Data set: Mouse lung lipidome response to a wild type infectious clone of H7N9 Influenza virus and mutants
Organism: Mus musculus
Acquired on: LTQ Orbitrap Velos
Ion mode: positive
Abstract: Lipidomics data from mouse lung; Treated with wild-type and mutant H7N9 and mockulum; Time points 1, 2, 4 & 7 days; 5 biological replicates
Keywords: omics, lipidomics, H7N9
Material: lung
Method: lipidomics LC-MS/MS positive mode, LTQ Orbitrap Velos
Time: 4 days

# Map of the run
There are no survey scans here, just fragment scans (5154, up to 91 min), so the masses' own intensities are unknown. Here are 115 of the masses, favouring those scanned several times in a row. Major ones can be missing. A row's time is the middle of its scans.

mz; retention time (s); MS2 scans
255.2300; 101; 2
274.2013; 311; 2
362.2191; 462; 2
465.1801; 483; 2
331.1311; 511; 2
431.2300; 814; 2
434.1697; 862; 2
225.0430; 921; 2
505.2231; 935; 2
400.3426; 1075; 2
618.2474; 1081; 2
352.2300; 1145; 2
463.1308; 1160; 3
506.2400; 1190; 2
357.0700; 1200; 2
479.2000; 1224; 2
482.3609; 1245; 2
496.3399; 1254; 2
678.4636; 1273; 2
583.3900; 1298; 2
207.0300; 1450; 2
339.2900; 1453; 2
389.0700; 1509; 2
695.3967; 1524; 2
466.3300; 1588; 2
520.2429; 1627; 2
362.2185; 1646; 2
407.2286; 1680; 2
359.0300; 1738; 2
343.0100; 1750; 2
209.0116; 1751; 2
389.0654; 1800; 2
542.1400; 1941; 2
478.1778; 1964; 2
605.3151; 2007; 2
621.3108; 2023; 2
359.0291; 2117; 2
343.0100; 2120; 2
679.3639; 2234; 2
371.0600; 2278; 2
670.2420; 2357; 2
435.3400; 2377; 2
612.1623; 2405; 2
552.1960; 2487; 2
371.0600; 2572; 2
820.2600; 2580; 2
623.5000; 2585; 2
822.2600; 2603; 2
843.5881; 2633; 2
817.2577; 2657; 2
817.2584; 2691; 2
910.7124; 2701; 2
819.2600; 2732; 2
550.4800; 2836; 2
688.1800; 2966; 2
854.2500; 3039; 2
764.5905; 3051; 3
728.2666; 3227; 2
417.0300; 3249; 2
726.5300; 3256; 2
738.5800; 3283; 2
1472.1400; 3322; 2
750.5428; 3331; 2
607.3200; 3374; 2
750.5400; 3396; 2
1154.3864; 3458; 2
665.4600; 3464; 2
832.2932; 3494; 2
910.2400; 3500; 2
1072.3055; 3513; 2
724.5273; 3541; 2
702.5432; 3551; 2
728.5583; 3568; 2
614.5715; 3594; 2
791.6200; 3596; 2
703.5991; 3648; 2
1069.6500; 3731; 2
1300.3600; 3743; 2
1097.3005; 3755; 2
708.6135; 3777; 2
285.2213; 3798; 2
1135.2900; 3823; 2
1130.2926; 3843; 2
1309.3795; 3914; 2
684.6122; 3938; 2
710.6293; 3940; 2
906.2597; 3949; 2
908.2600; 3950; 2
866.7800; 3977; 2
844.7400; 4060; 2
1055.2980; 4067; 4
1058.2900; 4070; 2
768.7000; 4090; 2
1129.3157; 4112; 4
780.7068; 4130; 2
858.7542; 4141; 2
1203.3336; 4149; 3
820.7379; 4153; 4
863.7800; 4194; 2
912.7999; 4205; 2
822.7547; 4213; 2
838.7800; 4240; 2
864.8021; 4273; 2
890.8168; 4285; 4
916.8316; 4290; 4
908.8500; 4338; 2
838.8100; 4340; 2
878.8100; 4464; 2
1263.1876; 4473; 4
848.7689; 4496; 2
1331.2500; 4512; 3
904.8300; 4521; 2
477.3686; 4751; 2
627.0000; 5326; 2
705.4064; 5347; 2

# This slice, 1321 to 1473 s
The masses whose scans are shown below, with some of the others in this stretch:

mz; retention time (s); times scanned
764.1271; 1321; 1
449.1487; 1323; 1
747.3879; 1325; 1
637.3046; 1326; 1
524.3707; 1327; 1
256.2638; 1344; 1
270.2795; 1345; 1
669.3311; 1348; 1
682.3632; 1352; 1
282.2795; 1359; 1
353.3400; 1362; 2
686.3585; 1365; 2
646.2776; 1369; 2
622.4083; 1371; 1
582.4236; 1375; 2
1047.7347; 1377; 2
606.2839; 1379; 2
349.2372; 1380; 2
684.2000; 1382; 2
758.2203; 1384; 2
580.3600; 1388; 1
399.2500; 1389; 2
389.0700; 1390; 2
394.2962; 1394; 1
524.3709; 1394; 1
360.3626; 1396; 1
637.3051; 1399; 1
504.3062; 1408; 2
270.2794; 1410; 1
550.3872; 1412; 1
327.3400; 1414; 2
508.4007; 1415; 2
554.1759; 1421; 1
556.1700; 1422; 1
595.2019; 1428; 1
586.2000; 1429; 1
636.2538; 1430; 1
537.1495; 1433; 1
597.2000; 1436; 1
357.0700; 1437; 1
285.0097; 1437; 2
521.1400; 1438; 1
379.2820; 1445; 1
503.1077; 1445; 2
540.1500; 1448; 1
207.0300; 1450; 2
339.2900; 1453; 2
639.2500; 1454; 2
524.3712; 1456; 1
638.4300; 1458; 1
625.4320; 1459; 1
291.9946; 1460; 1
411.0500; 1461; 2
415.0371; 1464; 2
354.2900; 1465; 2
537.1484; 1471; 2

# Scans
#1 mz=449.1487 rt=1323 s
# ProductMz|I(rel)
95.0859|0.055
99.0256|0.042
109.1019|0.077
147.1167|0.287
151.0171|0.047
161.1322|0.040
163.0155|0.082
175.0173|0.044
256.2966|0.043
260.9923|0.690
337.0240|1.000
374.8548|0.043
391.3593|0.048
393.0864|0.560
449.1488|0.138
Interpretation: Ion formula probably C19H31O8P2+. Confidence 0.72.
Possible structures for C19H30O8P2 [M+H]+ (probability): CC(C)(C)c1ccc(OP2(=O)OCC3(COP(=O)(O)OC3)CO2)c(C(C)(C)C)c1 (0.51); other (0.49)
Peak assignments: 95.0859 C7H11+; 109.1019 C8H13+; 147.1167 C11H15+; 161.1322 C12H17+; 163.0155 C5H8O4P+; 260.9923 C5H11O8P2+; 337.0240 C11H15O8P2+; 393.0864 C15H23O8P2+ (loss of C4H8); 449.1488 C19H31O8P2+ precursor

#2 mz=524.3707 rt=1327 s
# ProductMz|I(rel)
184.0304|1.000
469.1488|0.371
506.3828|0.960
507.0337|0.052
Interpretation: Composition C26H55NO7P+; not identified further. Some main peaks are unassigned, so the spectrum may be mixed.

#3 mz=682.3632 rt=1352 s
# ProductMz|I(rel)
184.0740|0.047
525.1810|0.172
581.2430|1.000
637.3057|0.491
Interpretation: Neutral losses: C2H7N to 637.3057. Ranked ion formulas (unconfirmed): C31H56NO15+ 0.52. Assuming C31H56NO15+: peaks explained: 637.3057 C29H49O15+, 581.2430 C25H41O15+, 525.1810 C21H33O15+.

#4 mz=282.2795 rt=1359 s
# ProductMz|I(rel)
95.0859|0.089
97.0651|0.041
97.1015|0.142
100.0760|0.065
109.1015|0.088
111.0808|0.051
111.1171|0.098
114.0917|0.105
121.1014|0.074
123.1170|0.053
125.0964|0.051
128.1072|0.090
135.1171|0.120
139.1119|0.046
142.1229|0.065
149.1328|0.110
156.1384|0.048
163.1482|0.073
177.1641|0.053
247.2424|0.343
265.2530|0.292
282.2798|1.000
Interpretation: Tentatively the lipid FA 18:1 amide (C18H35NO, [M+H]+). Confidence 0.61.
Peak assignments: 95.0859 C7H11+; 97.0651 C6H9O+; 97.1015 C7H13+; 100.0760 C5H10NO+; 109.1015 C8H13+; 111.0808 C7H11O+; 111.1171 C8H15+; 114.0917 C6H12NO+; 121.1014 C9H13+; 123.1170 C9H15+; 125.0964 C8H13O+; 128.1072 C7H14NO+; 135.1171 C10H15+; 139.1119 C9H15O+; 142.1229 C8H16NO+; 149.1328 C11H17+; 156.1384 C9H18NO+; 247.2424 C18H31+ (loss of H2O + NH3); 265.2530 C18H33O+ (loss of NH3); 282.2798 C18H36NO+ precursor

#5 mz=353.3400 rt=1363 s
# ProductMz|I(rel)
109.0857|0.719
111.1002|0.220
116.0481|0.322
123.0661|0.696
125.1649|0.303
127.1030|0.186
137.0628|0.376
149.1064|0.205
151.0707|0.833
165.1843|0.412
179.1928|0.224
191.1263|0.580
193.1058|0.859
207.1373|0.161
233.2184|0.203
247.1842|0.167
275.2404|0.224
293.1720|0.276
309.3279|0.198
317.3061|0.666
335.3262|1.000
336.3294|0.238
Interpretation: Composition C23H45O2+; not identified further. This scan alone may not settle the call. Some main peaks are unassigned, so the spectrum may be mixed.

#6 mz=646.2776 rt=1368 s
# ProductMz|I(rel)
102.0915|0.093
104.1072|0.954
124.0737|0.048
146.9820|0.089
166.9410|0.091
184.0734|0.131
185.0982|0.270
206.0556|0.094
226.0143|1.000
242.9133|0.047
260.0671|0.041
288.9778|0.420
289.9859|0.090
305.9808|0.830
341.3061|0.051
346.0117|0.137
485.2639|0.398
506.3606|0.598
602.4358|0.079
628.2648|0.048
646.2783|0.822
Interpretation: Ion formula probably C32H44N3O9S+. This scan alone may not settle the call. Confidence 0.71.
Possible structures for C32H43N3O9S [M+H]+ (probability): CCN(CC)c1ccc2c(c1)OC(=CC=C1C(=O)N(CCCCCC(=O)O)C(=O)N(CCCS(=O)(=O)O)C1=O)C=C2C(C)(C)C (0.34); other (0.66)
Peak assignments: 102.0915 C5H12NO+; 104.1072 C5H14NO+; 206.0556 C9H8N3O3+; 260.0671 C12H10N3O4+; 288.9778 C8H5N2O8S+; 646.2783 C32H44N3O9S+ precursor

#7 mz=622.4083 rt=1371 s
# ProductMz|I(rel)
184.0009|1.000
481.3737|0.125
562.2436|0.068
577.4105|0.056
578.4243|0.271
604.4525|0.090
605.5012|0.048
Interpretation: Ranked ion formulas (unconfirmed): C31H61NO9P+ 0.39.

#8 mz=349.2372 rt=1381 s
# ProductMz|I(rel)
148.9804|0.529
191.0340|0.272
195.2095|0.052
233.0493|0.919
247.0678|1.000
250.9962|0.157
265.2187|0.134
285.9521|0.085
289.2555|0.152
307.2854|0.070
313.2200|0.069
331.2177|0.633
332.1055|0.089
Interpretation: Composition C21H33O4+; not identified further. This scan alone may not settle the call. Some main peaks are unassigned, so the spectrum may be mixed.

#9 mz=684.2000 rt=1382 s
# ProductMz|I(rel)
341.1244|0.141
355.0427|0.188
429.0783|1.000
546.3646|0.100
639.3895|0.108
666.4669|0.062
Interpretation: Reads as siloxane background ion. This scan alone may not settle the call. Confidence 0.93.

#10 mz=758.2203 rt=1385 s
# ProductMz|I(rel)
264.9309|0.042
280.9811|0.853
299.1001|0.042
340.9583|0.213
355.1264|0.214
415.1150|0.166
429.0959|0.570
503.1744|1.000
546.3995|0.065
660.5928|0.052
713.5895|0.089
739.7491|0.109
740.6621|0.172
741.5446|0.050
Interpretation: Reads as siloxane background ion. This scan alone may not settle the call. Confidence 0.93.

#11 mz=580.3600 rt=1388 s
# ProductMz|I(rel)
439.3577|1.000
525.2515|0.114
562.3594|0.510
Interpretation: Tentatively the lipid PE 23:1;O (C28H54NO9P, [M+H]+). This scan alone may not settle the call. Confidence 0.70.

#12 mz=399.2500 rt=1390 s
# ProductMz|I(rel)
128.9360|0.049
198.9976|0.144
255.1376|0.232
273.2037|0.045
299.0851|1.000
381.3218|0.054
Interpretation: Composition C18H40O7P+; not identified further. This scan alone may not settle the call. Some main peaks are unassigned, so the spectrum may be mixed.

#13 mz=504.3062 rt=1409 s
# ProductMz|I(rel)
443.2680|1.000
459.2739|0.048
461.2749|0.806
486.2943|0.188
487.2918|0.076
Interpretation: Composition C23H48NNaO7P+; not identified further. This scan alone may not settle the call. Some main peaks are unassigned, so the spectrum may be mixed.

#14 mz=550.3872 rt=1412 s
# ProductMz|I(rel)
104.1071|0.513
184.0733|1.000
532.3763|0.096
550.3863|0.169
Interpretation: Fragments are those of a lysophosphatidylcholine. Mass fits LPC 20:1, C28H56NO7P, as [M+H]+.
Peak assignments: 104.1071 C5H14NO+; 184.0733 C5H15NO4P+; 532.3763 C28H55NO6P+ (loss of H2O); 550.3863 C28H57NO7P+ precursor

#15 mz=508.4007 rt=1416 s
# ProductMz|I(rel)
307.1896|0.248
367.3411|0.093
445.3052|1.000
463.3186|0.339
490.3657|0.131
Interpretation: Ion formula probably C30H54NO5+. This scan alone may not settle the call. Some main peaks are unassigned, so the spectrum may be mixed.

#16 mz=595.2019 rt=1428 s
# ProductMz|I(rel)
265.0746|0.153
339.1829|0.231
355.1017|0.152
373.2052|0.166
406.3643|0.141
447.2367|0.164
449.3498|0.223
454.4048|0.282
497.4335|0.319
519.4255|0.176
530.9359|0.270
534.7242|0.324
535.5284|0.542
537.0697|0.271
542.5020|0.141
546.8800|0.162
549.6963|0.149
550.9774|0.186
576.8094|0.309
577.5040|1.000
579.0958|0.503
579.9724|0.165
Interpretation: Ion formula probably C28H35O14+. Some main peaks are unassigned, so the spectrum may be mixed.

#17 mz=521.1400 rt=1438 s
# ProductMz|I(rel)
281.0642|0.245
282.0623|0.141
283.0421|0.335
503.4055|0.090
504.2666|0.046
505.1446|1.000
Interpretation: Ranked ion formulas (unconfirmed): C15H31N4O12P2+ 0.25.

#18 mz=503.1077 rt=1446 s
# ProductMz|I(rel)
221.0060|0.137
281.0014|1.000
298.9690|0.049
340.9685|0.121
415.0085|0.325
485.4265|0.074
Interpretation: Reads as siloxane background ion. This scan alone may not settle the call. Confidence 0.93.

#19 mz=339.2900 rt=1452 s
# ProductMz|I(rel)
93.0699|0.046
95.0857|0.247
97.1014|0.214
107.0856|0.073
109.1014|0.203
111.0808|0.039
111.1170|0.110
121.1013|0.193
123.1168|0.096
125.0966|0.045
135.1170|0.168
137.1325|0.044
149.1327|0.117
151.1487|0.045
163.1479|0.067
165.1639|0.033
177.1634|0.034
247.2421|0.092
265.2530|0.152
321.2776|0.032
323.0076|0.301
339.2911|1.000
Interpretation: Composition C21H39O3+; not identified further. Confidence 1.00.
Peak assignments: 93.0699 C7H9+; 95.0857 C7H11+; 97.1014 C7H13+; 107.0856 C8H11+; 109.1014 C8H13+; 111.0808 C7H11O+; 111.1170 C8H15+; 121.1013 C9H13+; 123.1168 C9H15+; 125.0966 C8H13O+; 135.1170 C10H15+; 137.1325 C10H17+; 149.1327 C11H17+; 151.1487 C11H19+; 163.1479 C12H19+; 165.1639 C12H21+; 177.1634 C13H21+; 247.2421 C18H31+ (loss of C3H8O3); 265.2530 C18H33O+ (loss of C3H6O2); 321.2776 C21H37O2+ (loss of H2O); 339.2911 C21H39O3+ precursor

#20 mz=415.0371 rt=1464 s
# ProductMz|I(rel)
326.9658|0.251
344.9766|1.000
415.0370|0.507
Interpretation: Reads as inorganic or metal-containing ion. Confidence 0.80.

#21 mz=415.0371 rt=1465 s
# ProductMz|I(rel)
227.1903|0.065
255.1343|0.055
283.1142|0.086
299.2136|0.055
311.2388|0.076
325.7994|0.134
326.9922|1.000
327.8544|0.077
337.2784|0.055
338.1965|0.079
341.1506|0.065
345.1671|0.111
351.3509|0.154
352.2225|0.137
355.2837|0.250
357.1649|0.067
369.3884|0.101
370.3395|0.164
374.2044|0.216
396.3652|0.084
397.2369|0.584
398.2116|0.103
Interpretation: Reads as inorganic or metal-containing ion. This scan alone may not settle the call. Confidence 0.78.

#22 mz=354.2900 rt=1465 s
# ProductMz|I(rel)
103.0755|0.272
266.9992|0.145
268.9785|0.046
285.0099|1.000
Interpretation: Reads as siloxane background ion. Confidence 0.95.

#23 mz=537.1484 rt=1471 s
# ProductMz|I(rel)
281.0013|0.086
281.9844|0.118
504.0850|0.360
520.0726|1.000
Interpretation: Reads as siloxane background ion. This scan alone may not settle the call. Confidence 0.93.

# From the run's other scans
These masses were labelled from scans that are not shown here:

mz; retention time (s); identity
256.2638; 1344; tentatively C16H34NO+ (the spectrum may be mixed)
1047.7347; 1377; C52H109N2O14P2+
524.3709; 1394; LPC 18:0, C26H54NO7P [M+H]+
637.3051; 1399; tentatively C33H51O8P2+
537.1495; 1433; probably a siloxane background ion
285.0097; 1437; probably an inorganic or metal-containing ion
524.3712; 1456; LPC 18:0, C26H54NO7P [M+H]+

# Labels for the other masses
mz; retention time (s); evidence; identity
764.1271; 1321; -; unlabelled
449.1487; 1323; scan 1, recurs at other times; tentatively C19H31O8P2+ (perhaps background, or a peak's tail)
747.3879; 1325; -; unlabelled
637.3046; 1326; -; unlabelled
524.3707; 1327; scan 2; probably C26H55NO7P+ (the spectrum may be mixed)
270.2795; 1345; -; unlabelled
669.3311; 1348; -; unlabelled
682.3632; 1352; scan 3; unlabelled
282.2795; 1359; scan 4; tentatively FA 18:1 amide, C18H35NO [M+H]+, usually a lab contaminant
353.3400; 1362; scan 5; probably C23H45O2+ (the spectrum may be mixed)
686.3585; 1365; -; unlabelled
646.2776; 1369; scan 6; tentatively C32H44N3O9S+
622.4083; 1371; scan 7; unlabelled
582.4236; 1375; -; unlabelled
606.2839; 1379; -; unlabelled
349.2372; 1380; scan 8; probably C21H33O4+ (the spectrum may be mixed)
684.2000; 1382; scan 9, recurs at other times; probably a siloxane background ion (perhaps background, or a peak's tail)
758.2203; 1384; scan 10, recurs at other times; probably a siloxane background ion (perhaps background, or a peak's tail)
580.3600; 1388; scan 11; tentatively PE 23:1;O, C28H54NO9P [M+H]+
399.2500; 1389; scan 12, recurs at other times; probably C18H40O7P+ (the spectrum may be mixed) (perhaps background, or a peak's tail)
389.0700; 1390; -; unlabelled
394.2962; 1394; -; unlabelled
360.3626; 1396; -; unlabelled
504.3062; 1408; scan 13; probably C23H48NNaO7P+ (the spectrum may be mixed)
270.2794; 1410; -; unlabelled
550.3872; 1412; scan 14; LPC 20:1, C28H56NO7P [M+H]+
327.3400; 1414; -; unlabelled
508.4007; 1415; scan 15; tentatively C30H54NO5+ (the spectrum may be mixed)
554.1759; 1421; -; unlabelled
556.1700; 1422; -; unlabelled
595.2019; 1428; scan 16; tentatively C28H35O14+ (the spectrum may be mixed)
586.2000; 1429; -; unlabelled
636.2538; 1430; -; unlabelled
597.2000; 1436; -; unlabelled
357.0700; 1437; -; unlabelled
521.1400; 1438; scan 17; unlabelled
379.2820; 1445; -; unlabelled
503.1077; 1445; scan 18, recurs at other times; probably a siloxane background ion (perhaps background, or a peak's tail)
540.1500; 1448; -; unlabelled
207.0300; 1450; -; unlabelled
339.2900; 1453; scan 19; C21H39O3+
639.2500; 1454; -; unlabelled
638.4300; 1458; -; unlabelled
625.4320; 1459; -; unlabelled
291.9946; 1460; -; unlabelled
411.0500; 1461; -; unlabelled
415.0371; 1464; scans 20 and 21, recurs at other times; probably an inorganic or metal-containing ion (perhaps background, or a peak's tail)
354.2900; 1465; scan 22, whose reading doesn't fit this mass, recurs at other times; unlabelled (perhaps background, or a peak's tail)
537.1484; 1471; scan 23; probably a siloxane background ion